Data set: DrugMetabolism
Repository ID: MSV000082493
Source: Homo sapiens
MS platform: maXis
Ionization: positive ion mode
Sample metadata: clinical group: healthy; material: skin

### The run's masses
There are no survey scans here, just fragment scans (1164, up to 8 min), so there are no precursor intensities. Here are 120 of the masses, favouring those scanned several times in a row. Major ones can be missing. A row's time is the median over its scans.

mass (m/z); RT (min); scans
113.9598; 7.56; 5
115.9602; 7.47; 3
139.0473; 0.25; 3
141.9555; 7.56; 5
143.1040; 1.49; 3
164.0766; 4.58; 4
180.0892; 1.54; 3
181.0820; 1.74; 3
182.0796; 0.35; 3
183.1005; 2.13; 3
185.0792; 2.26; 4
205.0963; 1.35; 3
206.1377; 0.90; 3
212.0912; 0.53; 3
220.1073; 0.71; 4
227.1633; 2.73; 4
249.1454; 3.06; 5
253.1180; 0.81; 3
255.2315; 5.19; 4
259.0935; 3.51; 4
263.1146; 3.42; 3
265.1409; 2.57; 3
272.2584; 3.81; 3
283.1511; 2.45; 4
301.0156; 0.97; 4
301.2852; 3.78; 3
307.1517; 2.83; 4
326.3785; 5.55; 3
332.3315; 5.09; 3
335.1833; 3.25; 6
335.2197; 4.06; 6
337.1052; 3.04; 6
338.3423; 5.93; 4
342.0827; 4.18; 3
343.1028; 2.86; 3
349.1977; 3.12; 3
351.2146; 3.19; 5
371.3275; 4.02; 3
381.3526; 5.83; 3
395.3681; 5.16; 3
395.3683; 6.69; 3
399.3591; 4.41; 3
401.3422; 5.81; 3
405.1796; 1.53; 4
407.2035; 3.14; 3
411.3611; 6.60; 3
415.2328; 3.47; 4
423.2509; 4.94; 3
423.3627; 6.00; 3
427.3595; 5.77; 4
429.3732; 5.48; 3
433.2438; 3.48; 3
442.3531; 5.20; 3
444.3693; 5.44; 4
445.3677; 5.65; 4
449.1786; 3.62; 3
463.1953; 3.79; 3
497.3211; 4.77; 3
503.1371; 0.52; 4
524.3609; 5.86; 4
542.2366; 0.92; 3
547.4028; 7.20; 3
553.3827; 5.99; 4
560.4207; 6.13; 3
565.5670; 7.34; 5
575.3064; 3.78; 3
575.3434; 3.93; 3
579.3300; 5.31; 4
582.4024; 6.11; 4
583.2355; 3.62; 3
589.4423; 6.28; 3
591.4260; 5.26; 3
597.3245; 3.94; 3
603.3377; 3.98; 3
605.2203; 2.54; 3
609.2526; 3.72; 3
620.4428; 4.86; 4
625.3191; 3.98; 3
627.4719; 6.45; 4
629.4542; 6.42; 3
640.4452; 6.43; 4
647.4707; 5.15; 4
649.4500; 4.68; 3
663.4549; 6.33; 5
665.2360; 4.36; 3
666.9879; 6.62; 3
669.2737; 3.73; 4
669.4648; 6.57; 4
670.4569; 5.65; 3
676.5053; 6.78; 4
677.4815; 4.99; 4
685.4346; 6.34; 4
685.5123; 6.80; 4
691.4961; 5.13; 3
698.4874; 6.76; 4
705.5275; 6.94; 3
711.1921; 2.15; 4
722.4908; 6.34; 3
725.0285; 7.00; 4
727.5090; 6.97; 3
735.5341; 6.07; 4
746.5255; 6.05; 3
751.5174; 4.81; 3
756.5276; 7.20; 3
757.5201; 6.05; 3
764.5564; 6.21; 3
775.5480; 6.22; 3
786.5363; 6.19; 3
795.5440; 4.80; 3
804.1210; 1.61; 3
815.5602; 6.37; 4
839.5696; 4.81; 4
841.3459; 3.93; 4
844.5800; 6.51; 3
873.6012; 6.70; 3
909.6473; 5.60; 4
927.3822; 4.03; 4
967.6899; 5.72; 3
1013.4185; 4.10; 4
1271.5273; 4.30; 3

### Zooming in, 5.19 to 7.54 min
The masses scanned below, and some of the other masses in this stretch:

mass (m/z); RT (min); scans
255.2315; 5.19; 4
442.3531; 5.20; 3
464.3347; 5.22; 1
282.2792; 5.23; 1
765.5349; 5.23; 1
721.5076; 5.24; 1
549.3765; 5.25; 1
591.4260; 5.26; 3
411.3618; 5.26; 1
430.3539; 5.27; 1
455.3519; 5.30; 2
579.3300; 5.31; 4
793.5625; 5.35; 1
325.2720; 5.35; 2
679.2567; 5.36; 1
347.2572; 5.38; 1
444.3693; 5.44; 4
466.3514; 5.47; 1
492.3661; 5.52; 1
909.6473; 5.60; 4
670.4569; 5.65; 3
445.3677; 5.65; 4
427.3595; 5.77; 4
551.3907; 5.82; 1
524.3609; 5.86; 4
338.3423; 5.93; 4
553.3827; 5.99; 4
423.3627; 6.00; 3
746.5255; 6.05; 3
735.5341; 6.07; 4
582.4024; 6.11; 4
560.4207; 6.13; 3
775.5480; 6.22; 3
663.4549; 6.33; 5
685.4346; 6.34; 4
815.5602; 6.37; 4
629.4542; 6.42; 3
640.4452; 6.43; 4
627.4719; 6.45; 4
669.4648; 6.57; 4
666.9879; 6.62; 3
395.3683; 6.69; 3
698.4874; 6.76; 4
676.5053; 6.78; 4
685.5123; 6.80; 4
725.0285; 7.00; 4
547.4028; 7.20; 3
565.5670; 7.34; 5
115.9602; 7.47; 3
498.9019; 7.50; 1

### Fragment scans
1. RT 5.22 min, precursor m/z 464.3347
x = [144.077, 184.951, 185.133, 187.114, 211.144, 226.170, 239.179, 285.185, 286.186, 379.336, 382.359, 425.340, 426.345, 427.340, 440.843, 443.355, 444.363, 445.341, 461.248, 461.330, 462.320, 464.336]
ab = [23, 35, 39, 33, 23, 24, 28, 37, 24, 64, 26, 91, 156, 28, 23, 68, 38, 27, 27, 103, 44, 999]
Ion formula C25H47NNaO5+; adduct and structure open. This ion alone may not settle the call.

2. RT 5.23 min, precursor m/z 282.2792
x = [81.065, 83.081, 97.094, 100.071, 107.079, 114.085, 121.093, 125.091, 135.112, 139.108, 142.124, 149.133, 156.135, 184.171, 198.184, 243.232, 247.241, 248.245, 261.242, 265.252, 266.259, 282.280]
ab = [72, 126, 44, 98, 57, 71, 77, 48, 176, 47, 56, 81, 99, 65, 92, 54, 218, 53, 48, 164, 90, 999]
Ion formula C18H36NO+; adduct and structure open.

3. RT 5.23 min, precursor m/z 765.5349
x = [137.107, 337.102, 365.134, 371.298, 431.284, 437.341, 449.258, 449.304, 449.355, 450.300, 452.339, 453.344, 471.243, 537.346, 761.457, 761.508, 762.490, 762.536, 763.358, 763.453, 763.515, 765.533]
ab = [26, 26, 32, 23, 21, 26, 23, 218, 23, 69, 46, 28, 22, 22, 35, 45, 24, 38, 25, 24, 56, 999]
Ion formula probably C42H79NaO8P+. This ion alone may not settle the call. Confidence 0.78.
Fragment ions:
  431.284: C21H45NaO5P+
  449.258: C20H43NaO7P+
  471.243: C22H41NaO7P+
  537.346: C25H55NaO8P+
  765.533: C42H79NaO8P+ (precursor)

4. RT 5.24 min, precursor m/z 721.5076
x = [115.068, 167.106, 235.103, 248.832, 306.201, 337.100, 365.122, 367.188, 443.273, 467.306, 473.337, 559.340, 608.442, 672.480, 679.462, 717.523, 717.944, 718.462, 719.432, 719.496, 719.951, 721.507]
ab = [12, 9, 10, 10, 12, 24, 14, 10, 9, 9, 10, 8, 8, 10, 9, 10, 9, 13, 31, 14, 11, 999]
Ion formula C36H74NaO12+; adduct and structure open. This ion alone may not settle the call.

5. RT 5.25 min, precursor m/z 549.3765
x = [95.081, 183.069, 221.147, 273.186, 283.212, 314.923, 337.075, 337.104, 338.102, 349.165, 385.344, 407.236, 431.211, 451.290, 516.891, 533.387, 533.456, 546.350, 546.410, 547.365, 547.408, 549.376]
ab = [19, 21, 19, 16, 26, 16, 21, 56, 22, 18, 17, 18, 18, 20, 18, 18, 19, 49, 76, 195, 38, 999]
Ion formula probably C32H53O7+. A better scan would help confirm this.

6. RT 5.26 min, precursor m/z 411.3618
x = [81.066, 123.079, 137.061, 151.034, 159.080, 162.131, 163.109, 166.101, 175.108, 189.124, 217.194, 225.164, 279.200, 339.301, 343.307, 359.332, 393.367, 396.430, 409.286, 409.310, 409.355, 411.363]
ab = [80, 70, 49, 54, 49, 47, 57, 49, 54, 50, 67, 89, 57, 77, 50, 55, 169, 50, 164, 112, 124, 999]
Ion formula probably C29H47O+. A better scan would help confirm this.

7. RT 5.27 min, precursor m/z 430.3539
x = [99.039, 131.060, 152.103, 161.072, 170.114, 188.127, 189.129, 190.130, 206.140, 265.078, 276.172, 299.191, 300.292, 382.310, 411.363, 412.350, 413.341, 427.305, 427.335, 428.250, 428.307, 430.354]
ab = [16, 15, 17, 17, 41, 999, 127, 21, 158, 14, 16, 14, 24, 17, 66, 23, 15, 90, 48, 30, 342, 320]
Ion C24H48NO5+, likely [M+H]+ of C24H47NO5; structure open. Confidence 0.90. Class: Fatty Acyls. A better scan would help confirm this.
Fragment ions:
  188.127: C9H18NO3+
  206.140: C9H20NO4+
  430.354: C24H48NO5+ (precursor)

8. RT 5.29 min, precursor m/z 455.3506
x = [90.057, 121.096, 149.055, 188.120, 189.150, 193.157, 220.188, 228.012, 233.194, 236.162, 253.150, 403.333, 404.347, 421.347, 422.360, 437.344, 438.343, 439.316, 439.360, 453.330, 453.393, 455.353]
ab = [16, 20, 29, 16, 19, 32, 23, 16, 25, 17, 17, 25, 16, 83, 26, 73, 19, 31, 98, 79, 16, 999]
Ion formula probably C30H47O3+.

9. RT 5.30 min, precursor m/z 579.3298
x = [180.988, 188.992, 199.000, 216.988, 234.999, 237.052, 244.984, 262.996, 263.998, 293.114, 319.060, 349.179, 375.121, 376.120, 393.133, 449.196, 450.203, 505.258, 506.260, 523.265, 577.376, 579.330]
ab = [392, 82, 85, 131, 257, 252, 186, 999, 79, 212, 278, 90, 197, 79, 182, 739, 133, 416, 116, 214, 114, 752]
Ion formula probably C28H52O10P+. Confidence 0.67.
Fragment ions:
  180.988: C4H6O6P+
  188.992: C6H6O5P+
  216.988: C7H6O6P+
  234.999: C7H8O7P+
  244.984: C8H6O7P+
  349.179: C16H30O6P+
  393.133: C16H26O9P+
  449.196: C20H34O9P+
  505.258: C24H42O9P+ (C4H10O lost)
  523.265: C24H44O10P+ (C4H8 lost)
  579.330: C28H52O10P+ (precursor)

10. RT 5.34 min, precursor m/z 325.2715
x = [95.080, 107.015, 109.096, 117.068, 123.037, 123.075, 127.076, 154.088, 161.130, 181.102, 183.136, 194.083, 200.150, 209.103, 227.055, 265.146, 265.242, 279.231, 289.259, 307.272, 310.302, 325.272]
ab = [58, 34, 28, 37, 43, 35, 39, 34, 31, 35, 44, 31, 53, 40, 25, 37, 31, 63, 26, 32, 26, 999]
Ion formula probably C20H37O3+. A better scan would help confirm this.

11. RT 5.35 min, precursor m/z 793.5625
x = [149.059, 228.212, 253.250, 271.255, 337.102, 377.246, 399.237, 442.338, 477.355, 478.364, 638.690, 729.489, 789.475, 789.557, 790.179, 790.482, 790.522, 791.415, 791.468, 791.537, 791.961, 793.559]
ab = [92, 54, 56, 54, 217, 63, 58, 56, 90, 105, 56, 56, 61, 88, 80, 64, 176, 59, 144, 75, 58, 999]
Ion formula probably C40H82NaO13+. This ion alone may not settle the call.

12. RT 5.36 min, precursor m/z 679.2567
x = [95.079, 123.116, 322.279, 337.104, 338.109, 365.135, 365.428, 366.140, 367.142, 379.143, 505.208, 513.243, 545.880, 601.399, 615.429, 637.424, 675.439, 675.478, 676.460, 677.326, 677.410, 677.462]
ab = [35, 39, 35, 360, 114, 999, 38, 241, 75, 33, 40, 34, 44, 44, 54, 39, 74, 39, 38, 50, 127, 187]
Ranked ion formulas (unconfirmed): C26H48O18P+, score 0.12.

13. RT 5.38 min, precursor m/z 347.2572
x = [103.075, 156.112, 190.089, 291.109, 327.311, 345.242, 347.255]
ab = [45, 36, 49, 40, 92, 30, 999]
Ion formula probably C20H36NaO3+. This ion alone may not settle the call.

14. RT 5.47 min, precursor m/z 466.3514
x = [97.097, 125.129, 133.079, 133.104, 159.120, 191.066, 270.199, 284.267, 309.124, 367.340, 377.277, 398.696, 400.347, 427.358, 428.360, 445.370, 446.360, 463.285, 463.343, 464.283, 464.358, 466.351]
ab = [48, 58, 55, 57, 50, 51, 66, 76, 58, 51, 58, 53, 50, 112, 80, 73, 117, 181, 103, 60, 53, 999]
Ion formula probably C25H49NNaO5+. This ion alone may not settle the call.

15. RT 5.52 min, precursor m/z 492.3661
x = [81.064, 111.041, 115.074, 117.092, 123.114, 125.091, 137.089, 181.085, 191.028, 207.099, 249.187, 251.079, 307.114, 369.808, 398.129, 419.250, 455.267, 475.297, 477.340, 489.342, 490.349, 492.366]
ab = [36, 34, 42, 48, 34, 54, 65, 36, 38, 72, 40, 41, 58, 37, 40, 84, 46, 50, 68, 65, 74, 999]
Ion formula C27H51NNaO5+; adduct and structure open. This ion alone may not settle the call.

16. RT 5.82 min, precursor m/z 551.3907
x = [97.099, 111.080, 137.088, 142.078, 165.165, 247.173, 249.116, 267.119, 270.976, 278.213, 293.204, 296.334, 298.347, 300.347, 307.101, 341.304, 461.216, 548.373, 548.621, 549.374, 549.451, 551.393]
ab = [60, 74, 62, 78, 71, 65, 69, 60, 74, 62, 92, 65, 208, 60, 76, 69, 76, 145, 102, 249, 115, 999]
Low-mass fragments fit 97.099 C7H13+.

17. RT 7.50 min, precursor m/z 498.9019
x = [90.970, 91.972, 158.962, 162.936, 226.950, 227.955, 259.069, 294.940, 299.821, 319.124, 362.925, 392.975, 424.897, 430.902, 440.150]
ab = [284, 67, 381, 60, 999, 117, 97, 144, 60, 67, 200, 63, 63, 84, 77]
Likely salt cluster ion. Confidence 0.80.

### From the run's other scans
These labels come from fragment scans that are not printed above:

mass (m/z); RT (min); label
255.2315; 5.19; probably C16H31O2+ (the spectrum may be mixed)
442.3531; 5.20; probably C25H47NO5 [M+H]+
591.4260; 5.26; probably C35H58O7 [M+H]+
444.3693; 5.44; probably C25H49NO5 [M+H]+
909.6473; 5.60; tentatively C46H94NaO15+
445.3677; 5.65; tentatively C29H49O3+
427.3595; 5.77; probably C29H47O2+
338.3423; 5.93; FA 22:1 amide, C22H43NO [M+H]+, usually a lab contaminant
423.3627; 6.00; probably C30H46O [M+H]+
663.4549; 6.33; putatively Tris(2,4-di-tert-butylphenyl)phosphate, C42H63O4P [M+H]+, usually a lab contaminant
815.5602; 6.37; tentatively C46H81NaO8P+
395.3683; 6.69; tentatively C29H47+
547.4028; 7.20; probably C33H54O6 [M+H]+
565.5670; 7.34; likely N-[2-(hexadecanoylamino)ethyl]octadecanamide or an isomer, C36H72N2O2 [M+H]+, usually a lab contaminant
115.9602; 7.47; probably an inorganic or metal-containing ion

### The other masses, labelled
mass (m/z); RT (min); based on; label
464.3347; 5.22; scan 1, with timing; probably [M+Na]+ of the molecule that gives 442.3531 (C25H47NO5)
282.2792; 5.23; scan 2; probably C18H36NO+
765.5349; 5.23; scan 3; tentatively C42H79NaO8P+
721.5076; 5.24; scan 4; probably C36H74NaO12+
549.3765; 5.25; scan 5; tentatively C32H53O7+
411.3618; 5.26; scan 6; tentatively C29H47O+
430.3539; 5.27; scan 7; probably C24H47NO5 [M+H]+
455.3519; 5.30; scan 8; tentatively C30H47O3+
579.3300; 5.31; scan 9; tentatively C28H52O10P+
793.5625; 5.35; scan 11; tentatively C40H82NaO13+
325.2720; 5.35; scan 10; tentatively C20H37O3+
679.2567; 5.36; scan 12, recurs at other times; unlabelled (perhaps background, or a peak's tail)
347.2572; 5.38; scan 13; tentatively C20H36NaO3+
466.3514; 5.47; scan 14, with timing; probably [M+Na]+ of the molecule that gives 444.3693 (C25H49NO5)
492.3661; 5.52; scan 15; probably C27H51NNaO5+
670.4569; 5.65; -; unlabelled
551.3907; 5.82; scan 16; unlabelled
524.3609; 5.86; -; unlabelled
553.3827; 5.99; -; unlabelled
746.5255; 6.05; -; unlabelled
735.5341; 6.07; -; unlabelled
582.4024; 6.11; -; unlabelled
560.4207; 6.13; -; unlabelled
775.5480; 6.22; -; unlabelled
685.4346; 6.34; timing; probably [M+Na]+ of the molecule that gives 663.4549 (putatively Tris(2,4-di-tert-butylphenyl)phosphate), usually a lab contaminant
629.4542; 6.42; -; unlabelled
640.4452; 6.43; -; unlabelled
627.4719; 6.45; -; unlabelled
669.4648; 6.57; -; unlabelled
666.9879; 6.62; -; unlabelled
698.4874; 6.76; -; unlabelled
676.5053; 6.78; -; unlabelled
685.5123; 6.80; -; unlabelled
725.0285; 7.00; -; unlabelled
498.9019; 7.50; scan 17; probably a salt cluster ion

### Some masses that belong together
- At 5.20 min, 2 masses probably come from one molecule, C25H47NO5: 442.3531 [M+H]+ and 464.3347 [M+Na]+.
- At 5.44 min, 2 masses probably come from one molecule, C25H49NO5: 444.3693 [M+H]+ and 466.3514 [M+Na]+.
- At 6.33 min, 2 masses probably come from one molecule, putatively Tris(2,4-di-tert-butylphenyl)phosphate (C42H63O4P), usually a lab contaminant: 663.4549 [M+H]+ and 685.4346 [M+Na]+.